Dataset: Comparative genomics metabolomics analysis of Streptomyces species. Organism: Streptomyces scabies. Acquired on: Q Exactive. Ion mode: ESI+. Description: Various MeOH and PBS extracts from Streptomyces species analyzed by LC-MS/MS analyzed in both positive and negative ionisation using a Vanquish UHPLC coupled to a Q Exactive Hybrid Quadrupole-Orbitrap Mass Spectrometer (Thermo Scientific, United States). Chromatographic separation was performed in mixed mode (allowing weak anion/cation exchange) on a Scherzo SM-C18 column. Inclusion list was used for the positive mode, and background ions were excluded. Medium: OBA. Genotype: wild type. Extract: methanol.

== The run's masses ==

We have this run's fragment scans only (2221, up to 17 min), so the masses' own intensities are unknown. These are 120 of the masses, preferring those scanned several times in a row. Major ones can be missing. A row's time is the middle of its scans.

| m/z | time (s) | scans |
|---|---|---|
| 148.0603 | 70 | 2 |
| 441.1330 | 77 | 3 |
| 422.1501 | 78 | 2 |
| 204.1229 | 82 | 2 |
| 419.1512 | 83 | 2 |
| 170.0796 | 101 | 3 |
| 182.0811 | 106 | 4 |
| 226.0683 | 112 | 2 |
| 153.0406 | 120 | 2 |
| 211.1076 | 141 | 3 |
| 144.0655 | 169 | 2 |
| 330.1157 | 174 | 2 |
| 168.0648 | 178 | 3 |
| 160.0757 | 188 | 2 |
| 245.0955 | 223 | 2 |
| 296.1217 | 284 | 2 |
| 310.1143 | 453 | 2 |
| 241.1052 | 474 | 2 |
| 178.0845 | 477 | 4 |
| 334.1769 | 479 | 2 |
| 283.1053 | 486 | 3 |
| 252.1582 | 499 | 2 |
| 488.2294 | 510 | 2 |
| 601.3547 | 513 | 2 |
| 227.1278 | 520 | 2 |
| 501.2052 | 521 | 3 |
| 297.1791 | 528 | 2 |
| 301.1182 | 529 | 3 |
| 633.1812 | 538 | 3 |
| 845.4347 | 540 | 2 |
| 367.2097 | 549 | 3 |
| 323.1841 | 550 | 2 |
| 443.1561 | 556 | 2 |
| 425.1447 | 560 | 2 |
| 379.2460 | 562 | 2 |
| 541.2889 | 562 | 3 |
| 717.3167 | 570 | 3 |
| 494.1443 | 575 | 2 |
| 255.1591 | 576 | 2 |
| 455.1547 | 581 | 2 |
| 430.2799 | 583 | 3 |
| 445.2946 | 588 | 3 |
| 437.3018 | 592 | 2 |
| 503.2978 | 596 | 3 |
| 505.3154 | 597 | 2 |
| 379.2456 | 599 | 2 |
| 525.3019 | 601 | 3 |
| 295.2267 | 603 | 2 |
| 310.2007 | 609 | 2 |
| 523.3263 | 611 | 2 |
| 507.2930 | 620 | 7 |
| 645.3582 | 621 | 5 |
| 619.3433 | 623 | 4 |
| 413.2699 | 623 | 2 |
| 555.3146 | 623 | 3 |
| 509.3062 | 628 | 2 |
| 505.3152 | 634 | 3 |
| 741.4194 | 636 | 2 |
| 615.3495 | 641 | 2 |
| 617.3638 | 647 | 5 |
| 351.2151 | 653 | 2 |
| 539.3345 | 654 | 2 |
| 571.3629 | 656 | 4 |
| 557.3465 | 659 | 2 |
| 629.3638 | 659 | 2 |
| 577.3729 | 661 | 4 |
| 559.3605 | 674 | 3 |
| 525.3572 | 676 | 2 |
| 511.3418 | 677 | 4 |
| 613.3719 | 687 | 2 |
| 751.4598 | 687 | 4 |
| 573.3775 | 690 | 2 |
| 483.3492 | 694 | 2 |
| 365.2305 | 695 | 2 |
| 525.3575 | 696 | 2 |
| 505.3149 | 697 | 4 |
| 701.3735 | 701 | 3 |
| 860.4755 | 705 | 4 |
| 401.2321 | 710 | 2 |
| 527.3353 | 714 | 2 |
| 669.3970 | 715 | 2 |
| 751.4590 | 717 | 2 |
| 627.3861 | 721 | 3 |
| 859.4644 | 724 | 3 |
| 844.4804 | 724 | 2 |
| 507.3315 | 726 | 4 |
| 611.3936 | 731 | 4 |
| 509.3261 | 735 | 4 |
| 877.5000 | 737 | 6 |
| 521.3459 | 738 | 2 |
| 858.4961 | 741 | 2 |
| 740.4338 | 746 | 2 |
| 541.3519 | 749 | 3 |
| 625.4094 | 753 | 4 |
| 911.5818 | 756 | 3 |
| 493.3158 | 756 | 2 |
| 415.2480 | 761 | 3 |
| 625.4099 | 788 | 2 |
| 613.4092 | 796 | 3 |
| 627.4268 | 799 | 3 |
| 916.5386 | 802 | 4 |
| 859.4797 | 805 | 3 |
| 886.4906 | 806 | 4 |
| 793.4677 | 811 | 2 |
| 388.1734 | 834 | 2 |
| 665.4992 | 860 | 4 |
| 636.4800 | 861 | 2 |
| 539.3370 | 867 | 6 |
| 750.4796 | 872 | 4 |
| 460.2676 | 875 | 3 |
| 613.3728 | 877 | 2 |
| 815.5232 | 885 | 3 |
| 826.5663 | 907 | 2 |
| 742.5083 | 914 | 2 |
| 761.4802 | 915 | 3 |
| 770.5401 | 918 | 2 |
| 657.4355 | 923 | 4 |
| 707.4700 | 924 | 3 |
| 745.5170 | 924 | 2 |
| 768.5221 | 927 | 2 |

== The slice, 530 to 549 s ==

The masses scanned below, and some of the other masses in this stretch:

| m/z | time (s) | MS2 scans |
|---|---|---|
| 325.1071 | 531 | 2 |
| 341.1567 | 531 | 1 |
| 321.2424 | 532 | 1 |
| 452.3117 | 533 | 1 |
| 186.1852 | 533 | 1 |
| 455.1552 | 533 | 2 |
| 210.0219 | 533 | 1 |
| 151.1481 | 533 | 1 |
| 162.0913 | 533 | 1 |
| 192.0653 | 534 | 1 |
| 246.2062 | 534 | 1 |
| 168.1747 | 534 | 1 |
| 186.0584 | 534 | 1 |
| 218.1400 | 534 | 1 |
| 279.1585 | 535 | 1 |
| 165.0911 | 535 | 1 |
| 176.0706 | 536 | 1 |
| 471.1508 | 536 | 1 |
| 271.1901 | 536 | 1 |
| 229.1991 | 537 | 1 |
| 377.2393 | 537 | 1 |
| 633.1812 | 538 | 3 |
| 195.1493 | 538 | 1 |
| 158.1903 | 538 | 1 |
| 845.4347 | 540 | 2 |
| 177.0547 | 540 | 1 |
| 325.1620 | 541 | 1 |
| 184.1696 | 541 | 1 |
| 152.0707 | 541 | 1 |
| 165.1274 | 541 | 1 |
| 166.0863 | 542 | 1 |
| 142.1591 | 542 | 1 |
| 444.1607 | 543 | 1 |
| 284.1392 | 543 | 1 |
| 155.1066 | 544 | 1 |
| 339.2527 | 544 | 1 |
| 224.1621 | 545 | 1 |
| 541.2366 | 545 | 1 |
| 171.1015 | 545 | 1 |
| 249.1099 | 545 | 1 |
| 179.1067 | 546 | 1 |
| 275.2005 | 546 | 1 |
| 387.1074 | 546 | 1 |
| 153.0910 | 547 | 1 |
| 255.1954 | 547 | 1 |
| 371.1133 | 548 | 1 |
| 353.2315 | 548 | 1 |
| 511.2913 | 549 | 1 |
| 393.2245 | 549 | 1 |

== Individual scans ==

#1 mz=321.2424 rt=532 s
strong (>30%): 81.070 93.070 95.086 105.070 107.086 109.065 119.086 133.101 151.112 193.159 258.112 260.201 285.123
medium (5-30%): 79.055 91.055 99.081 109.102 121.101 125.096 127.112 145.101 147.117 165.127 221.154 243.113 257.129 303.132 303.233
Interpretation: Likely formula C20H32O3 ([M+H]+, ion C20H33O3+).
Annotated peaks:
79.055 C6H7+
81.070 C6H9+
91.055 C7H7+
93.070 C7H9+
95.086 C7H11+
99.081 C6H11O+
105.070 C8H9+
107.086 C8H11+
109.065 C7H9O+
109.102 C8H13+
119.086 C9H11+
121.101 C9H13+
125.096 C8H13O+
127.112 C8H15O+
133.101 C10H13+
145.101 C11H13+
147.117 C11H15+
151.112 C10H15O+
165.127 C11H17O+
193.159 C13H21O+
221.154 C14H21O2+
303.233 C20H31O2+ (loss of H2O)

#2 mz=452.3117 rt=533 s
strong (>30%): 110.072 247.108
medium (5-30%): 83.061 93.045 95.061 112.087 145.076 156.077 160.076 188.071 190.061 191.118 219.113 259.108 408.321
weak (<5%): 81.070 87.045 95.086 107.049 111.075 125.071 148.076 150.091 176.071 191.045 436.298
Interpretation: Likely formula C24H41N3O5 ([M+H]+, ion C24H42N3O5+).
Annotated peaks:
83.061 C4H7N2+
93.045 C5H5N2+
95.061 C5H7N2+
110.072 C5H8N3+
112.087 C5H10N3+
145.076 C9H9N2+
150.091 C9H12NO+
156.077 C6H10N3O2+
160.076 C10H10NO+
188.071 C11H10NO2+
190.061 C9H8N3O2+
191.118 C11H15N2O+
219.113 C12H15N2O2+
247.108 C13H15N2O3+

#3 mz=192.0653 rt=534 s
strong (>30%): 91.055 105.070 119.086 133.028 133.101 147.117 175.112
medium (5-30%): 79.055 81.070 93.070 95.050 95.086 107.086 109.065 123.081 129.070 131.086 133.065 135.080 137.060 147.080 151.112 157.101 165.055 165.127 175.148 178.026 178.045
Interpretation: Best ion formula, uncertain: C10H10NO3+. This spectrum alone may not be enough to confirm it. Much of the strong signal is not assigned to this ion.

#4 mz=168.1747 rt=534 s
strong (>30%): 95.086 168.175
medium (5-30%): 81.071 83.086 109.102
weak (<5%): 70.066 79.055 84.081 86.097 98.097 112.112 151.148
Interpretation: The ion is C11H22N+.
Annotated peaks:
70.066 C4H8N+ (loss of C7H14)
81.071 C6H9+ (loss of C5H13N)
83.086 C6H11+ (loss of C5H11N)
84.081 C5H10N+ (loss of C6H12)
95.086 C7H11+ (loss of C4H11N)
98.097 C6H12N+ (loss of C5H10)
109.102 C8H13+ (loss of C3H9N)
112.112 C7H14N+ (loss of C4H8)
151.148 C11H19+ (loss of NH3)
168.175 C11H22N+ precursor

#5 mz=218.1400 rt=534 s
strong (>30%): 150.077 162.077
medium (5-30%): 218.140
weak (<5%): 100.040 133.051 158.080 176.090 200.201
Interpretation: The ion is C11H16N5+.
Annotated peaks:
150.077 C6H8N5+ (loss of C5H8)
162.077 C7H8N5+ (loss of C4H8)
218.140 C11H16N5+ precursor

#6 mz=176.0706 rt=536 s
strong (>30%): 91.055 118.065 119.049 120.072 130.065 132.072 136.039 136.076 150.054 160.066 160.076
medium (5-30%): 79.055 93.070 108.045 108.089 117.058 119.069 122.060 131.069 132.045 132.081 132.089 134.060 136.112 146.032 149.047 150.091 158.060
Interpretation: The ion is C10H10NO2+. Possibly formed in the source.
Annotated peaks:
79.055 C6H7+ (loss of C4H3NO2)
91.055 C7H7+ (loss of C3H3NO2)
93.070 C7H9+ (loss of C3HNO2)
108.045 C6H6NO+ (loss of C4H4O)
117.058 C8H7N+•
118.065 C8H8N+ (loss of C2H2O2)
119.049 C8H7O+ (loss of C2H3NO)
122.060 C7H8NO+ (loss of C3H2O)
130.065 C9H8N+ (loss of CH2O2)
132.045 C8H6NO+ (loss of C2H4O)
132.081 C9H10N+ (loss of CO2)
134.060 C8H8NO+ (loss of C2H2O)
136.039 C7H6NO2+ (loss of C3H4)
149.047 C8H7NO2+•
150.054 C8H8NO2+ (loss of C2H2)
158.060 C10H8NO+ (loss of H2O)

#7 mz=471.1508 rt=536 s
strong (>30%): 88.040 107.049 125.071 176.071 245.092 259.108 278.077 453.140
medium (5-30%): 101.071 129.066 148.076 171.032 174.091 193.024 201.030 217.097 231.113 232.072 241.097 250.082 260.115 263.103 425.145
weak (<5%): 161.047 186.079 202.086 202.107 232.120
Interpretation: Likely formula C22H22N4O8 ([M+H]+, ion C22H23N4O8+).
Annotated peaks:
88.040 C3H6NO2+
101.071 C4H9N2O+
107.049 C7H7O+
125.071 C6H9N2O+
129.066 C5H9N2O2+
148.076 C9H10NO+
174.091 C11H12NO+
176.071 C10H10NO2+
193.024 C8H5N2O4+
202.086 C12H12NO2+
217.097 C12H13N2O2+
231.113 C13H15N2O2+
232.072 C11H10N3O3+
241.097 C14H13N2O2+
245.092 C13H13N2O3+
250.082 C11H12N3O4+
259.108 C14H15N2O3+
263.103 C13H15N2O4+
278.077 C12H12N3O5+
425.145 C21H21N4O6+ (loss of CH2O2)
453.140 C22H21N4O7+ (loss of H2O)

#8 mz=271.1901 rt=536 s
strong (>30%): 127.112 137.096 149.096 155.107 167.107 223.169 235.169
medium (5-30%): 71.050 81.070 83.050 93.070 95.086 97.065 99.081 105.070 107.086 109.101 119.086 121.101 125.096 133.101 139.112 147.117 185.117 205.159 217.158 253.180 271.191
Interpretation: Likely formula C15H26O4 ([M+H]+, ion C15H27O4+).
Annotated peaks:
71.050 C4H7O+
81.070 C6H9+
83.050 C5H7O+
93.070 C7H9+
95.086 C7H11+
97.065 C6H9O+
99.081 C6H11O+
105.070 C8H9+
107.086 C8H11+
109.101 C8H13+
119.086 C9H11+
121.101 C9H13+
125.096 C8H13O+
127.112 C8H15O+
133.101 C10H13+
137.096 C9H13O+
139.112 C9H15O+
147.117 C11H15+
149.096 C10H13O+
155.107 C9H15O2+
167.107 C10H15O2+
185.117 C10H17O3+ (loss of C5H10O)
205.159 C14H21O+
217.158 C15H21O+ (loss of 3 H2O)
223.169 C14H23O2+ (loss of CH4O2)
235.169 C15H23O2+ (loss of 2 H2O)
253.180 C15H25O3+ (loss of H2O)
271.191 C15H27O4+ precursor

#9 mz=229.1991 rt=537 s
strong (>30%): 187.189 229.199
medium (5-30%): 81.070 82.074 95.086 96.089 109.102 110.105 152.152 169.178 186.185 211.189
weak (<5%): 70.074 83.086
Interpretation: The ion is C13H26NO2+. The selected precursor is its M+1 isotope peak.

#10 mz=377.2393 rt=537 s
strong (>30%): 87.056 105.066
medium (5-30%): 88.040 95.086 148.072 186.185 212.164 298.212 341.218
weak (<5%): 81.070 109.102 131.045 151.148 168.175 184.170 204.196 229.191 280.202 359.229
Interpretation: Best ion formula, uncertain: C16H33N4O6+. Class: Carboxylic acids and derivatives.
Annotated peaks:
87.056 C3H7N2O+
88.040 C3H6NO2+
95.086 C7H11+
105.066 C3H9N2O2+
148.072 C4H10N3O3+
184.170 C11H22NO+
186.185 C11H24NO+
212.164 C12H22NO2+
298.212 C15H28N3O3+ (loss of CH5NO3)
341.218 C16H29N4O4+ (loss of 2 H2O)

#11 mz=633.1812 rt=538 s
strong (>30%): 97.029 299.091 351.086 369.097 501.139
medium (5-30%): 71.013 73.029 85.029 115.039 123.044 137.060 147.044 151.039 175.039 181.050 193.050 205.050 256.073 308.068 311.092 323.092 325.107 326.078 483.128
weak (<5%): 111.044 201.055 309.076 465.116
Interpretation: The ion is C30H33O15+.
Annotated peaks:
71.013 C3H3O2+
73.029 C3H5O2+
85.029 C4H5O2+
97.029 C5H5O2+
111.044 C6H7O2+
115.039 C5H7O3+
123.044 C7H7O2+
137.060 C8H9O2+
147.044 C9H7O2+
151.039 C8H7O3+
175.039 C10H7O3+
181.050 C9H9O4+
193.050 C10H9O4+
201.055 C12H9O3+
205.050 C11H9O4+
299.091 C17H15O5+
308.068 C18H12O5+•
309.076 C18H13O5+
311.092 C18H15O5+
323.092 C19H15O5+
325.107 C19H17O5+
326.078 C18H14O6+•
351.086 C20H15O6+
369.097 C20H17O7+
483.128 C25H23O10+
501.139 C25H25O11+

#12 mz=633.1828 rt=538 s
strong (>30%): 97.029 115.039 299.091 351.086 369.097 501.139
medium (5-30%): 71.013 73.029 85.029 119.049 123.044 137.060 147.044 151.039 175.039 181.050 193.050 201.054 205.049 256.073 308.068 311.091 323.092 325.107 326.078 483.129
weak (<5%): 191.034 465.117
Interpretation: The ion is C30H33O15+.
Annotated peaks:
71.013 C3H3O2+
73.029 C3H5O2+
85.029 C4H5O2+
97.029 C5H5O2+
115.039 C5H7O3+
119.049 C8H7O+
123.044 C7H7O2+
137.060 C8H9O2+
147.044 C9H7O2+
151.039 C8H7O3+
175.039 C10H7O3+
181.050 C9H9O4+
191.034 C10H7O4+
193.050 C10H9O4+
201.054 C12H9O3+
205.049 C11H9O4+
299.091 C17H15O5+
308.068 C18H12O5+•
311.091 C18H15O5+
323.092 C19H15O5+
325.107 C19H17O5+
326.078 C18H14O6+•
351.086 C20H15O6+
369.097 C20H17O7+
483.129 C25H23O10+
501.139 C25H25O11+

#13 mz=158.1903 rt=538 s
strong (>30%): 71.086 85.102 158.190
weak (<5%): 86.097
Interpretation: The ion is C10H24N+. Class: Organonitrogen compounds.
Annotated peaks:
71.086 C5H11+ (loss of C5H13N)
85.102 C6H13+ (loss of C4H11N)
158.190 C10H24N+ precursor

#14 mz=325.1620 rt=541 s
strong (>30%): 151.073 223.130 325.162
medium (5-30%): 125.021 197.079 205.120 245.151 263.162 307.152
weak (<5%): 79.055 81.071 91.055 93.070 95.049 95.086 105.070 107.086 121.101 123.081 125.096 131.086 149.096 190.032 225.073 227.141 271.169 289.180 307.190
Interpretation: Likely formula C15H26O6 ([M+Na]+, ion C15H26NaO6+).
Annotated peaks:
93.070 C7H9+
95.086 C7H11+
125.021 C4H6NaO3+
151.073 C7H12NaO2+
197.079 C8H14NaO4+
205.120 C11H18NaO2+
223.130 C11H20NaO3+
225.073 C9H14NaO5+
245.151 C14H22NaO2+ (loss of CH4O4)
263.162 C14H24NaO3+ (loss of CH2O3)
307.152 C15H24NaO5+ (loss of H2O)
325.162 C15H26NaO6+ precursor

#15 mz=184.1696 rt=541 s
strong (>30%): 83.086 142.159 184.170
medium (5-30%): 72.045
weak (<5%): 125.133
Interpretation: Likely formula C11H21NO ([M+H]+, ion C11H22NO+).
Structure candidates for C11H21NO [M+H]+, most likely first:
N-non-8-enylacetamide, C=CCCCCCCCNC(C)=O, p=0.18
other, p=0.82
Annotated peaks:
72.045 C3H6NO+
83.086 C6H11+
142.159 C9H20N+ (loss of C2H2O)
184.170 C11H22NO+ precursor

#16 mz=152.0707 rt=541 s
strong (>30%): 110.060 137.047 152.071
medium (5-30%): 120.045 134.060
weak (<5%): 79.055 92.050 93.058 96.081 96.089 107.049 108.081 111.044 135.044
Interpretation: The ion is C8H10NO2+. Class: Benzene and substituted derivatives.
Annotated peaks:
92.050 C6H6N+ (loss of C2H4O2)
110.060 C6H8NO+ (loss of C2H2O)
120.045 C7H6NO+ (loss of CH4O)
134.060 C8H8NO+ (loss of H2O)
135.044 C8H7O2+ (loss of NH3)
137.047 C7H7NO2+•
152.071 C8H10NO2+ precursor

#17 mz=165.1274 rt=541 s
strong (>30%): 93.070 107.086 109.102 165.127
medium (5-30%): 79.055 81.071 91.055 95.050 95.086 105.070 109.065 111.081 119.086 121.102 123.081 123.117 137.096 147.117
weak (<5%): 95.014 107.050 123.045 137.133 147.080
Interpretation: The ion is C11H17O+.
Annotated peaks:
79.055 C6H7+ (loss of C5H10O)
81.071 C6H9+ (loss of C5H8O)
91.055 C7H7+ (loss of C4H10O)
93.070 C7H9+ (loss of C4H8O)
95.050 C6H7O+ (loss of C5H10)
95.086 C7H11+ (loss of C4H6O)
105.070 C8H9+ (loss of C3H8O)
107.086 C8H11+ (loss of C3H6O)
109.065 C7H9O+ (loss of C4H8)
109.102 C8H13+ (loss of C3H4O)
111.081 C7H11O+ (loss of C4H6)
119.086 C9H11+ (loss of C2H6O)
121.102 C9H13+ (loss of C2H4O)
123.081 C8H11O+ (loss of C3H6)
123.117 C9H15+ (loss of C2H2O)
137.096 C9H13O+ (loss of C2H4)
137.133 C10H17+ (loss of CO)
147.117 C11H15+ (loss of H2O)
165.127 C11H17O+ precursor

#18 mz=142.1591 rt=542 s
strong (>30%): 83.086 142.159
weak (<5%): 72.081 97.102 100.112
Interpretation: The ion is C9H20N+. Class: Organonitrogen compounds.
Annotated peaks:
72.081 C4H10N+ (loss of C5H10)
83.086 C6H11+ (loss of C3H9N)
97.102 C7H13+ (loss of C2H7N)
142.159 C9H20N+ precursor

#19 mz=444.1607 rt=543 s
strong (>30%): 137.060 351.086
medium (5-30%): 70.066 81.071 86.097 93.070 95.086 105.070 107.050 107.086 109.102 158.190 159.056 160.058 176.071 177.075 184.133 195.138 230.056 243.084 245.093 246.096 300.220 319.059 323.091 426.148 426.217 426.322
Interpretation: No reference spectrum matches. Tentative formulas, best first: C18H26N3O10+, score 0.69. The first would be C18H25N3O10 as [M+H]+. If C18H26N3O10+: fragment formulas: 245.093 C13H13N2O3+, 230.056 C11H8N3O3+, 195.138 C12H19O2+, 184.133 C10H18NO2+, 176.071 C10H10NO2+, 159.056 C9H7N2O+, 137.060 C8H9O2+, 109.102 C8H13+, 107.086 C8H11+, 107.050 C7H7O+, 105.070 C8H9+, 95.086 C7H11+, 93.070 C7H9+, 86.097 C5H12N+, 81.071 C6H9+, 70.066 C4H8N+.

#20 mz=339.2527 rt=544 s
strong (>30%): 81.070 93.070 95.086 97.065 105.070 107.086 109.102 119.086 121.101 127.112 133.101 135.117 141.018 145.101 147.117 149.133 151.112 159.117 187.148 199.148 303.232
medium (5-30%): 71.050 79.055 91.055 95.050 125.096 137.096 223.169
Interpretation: Likely formula C20H34O4 ([M+H]+, ion C20H35O4+).
Annotated peaks:
71.050 C4H7O+
79.055 C6H7+
81.070 C6H9+
91.055 C7H7+
93.070 C7H9+
95.050 C6H7O+
95.086 C7H11+
97.065 C6H9O+
105.070 C8H9+
107.086 C8H11+
109.102 C8H13+
119.086 C9H11+
121.101 C9H13+
125.096 C8H13O+
127.112 C8H15O+
133.101 C10H13+
135.117 C10H15+
137.096 C9H13O+
141.018 C6H5O4+
145.101 C11H13+
147.117 C11H15+
149.133 C11H17+
151.112 C10H15O+
159.117 C12H15+
223.169 C14H23O2+
303.232 C20H31O2+ (loss of 2 H2O)

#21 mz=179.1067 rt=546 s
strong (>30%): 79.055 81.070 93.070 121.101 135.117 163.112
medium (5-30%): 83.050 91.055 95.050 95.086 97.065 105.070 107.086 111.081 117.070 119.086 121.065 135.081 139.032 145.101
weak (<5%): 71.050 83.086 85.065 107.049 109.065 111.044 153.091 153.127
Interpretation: The ion is C11H15O2+.
Annotated peaks:
79.055 C6H7+
81.070 C6H9+ (loss of C5H6O2)
83.050 C5H7O+ (loss of C6H8O)
85.065 C5H9O+ (loss of C6H6O)
91.055 C7H7+ (loss of C4H8O2)
93.070 C7H9+ (loss of C4H6O2)
95.050 C6H7O+ (loss of C5H8O)
95.086 C7H11+ (loss of C4H4O2)
97.065 C6H9O+ (loss of C5H6O)
105.070 C8H9+ (loss of C3H6O2)
107.049 C7H7O+ (loss of C4H8O)
107.086 C8H11+ (loss of C3H4O2)
111.081 C7H11O+ (loss of C4H4O)
117.070 C9H9+ (loss of C2H6O2)
119.086 C9H11+ (loss of C2H4O2)
121.065 C8H9O+ (loss of C3H6O)
121.101 C9H13+ (loss of C2H2O2)
135.081 C9H11O+ (loss of C2H4O)
135.117 C10H15+ (loss of CO2)

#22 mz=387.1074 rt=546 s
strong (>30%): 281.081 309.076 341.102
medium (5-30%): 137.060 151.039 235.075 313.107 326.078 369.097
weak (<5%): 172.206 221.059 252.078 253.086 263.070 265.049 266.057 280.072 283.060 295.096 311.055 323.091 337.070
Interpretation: Likely formula C20H18O8 ([M+H]+, ion C20H19O8+).
Annotated peaks:
137.060 C8H9O2+
151.039 C8H7O3+
235.075 C16H11O2+
263.070 C17H11O3+
281.081 C17H13O4+
295.096 C18H15O4+ (loss of C2H4O4)
309.076 C18H13O5+ (loss of C2H6O3)
311.055 C17H11O6+ (loss of C3H8O2)
313.107 C18H17O5+ (loss of C2H2O3)
323.091 C19H15O5+ (loss of CH2O2 + H2O)
326.078 C18H14O6+•
337.070 C19H13O6+
341.102 C19H17O6+ (loss of CH2O2)
369.097 C20H17O7+ (loss of H2O)

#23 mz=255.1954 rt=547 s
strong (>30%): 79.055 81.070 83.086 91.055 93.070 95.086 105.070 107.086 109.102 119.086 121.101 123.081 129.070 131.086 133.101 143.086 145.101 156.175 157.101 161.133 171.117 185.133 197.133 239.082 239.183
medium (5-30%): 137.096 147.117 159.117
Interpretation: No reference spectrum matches. Formula: undetermined. By mass alone: 137.096 C9H13O+, 123.081 C8H11O+, 121.101 C9H13+, 109.102 C8H13+, 107.086 C8H11+, 95.086 C7H11+, 93.070 C7H9+, 83.086 C6H11+, 81.070 C6H9+, 79.055 C6H7+.

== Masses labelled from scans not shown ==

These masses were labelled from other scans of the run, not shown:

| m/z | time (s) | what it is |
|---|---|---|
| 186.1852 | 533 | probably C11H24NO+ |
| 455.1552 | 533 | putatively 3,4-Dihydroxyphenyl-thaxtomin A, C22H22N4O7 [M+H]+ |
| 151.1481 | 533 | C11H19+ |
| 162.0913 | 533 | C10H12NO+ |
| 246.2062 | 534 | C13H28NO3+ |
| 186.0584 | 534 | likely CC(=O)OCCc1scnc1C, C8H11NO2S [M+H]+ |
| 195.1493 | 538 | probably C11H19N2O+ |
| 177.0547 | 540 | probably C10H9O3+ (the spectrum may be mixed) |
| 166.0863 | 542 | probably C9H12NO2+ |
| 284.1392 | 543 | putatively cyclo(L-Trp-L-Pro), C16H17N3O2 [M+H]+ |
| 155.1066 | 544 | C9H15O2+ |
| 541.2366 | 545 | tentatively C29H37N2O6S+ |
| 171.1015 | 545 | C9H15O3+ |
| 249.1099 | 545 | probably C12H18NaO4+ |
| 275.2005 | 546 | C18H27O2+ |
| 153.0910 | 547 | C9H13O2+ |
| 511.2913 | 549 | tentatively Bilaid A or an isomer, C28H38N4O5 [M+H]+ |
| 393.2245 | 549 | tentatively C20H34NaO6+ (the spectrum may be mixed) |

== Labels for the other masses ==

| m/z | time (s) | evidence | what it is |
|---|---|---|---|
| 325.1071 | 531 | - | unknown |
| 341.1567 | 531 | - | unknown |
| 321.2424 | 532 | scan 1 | probably C20H32O3 [M+H]+ |
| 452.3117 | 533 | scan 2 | probably C24H41N3O5 [M+H]+ |
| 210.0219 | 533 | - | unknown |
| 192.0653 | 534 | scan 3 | tentatively C10H10NO3+ (the spectrum may be mixed) |
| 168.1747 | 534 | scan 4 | C11H22N+ |
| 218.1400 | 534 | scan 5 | C11H16N5+ |
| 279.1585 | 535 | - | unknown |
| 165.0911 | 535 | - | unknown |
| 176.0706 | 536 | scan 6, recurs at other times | C10H10NO2+ (perhaps background, or a peak's tail) |
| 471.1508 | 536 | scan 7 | probably C22H22N4O8 [M+H]+ |
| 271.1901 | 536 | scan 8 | probably C15H26O4 [M+H]+ |
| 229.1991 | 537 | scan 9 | perhaps an isotope peak of C13H26NO2+ |
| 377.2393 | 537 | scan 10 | tentatively C16H33N4O6+ |
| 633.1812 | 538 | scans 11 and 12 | C30H33O15+ |
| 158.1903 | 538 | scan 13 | C10H24N+ |
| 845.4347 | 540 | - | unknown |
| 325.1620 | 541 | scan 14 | probably C15H26O6 [M+Na]+ |
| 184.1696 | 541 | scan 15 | probably C11H21NO [M+H]+ |
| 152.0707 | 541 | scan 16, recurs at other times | C8H10NO2+ (perhaps background, or a peak's tail) |
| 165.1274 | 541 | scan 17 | C11H17O+ |
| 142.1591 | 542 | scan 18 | C9H20N+ |
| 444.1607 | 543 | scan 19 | unknown |
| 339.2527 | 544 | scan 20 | probably C20H34O4 [M+H]+ |
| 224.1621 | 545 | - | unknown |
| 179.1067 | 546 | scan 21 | C11H15O2+ |
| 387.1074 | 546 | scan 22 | probably C20H18O8 [M+H]+ |
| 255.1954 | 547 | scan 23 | unknown |
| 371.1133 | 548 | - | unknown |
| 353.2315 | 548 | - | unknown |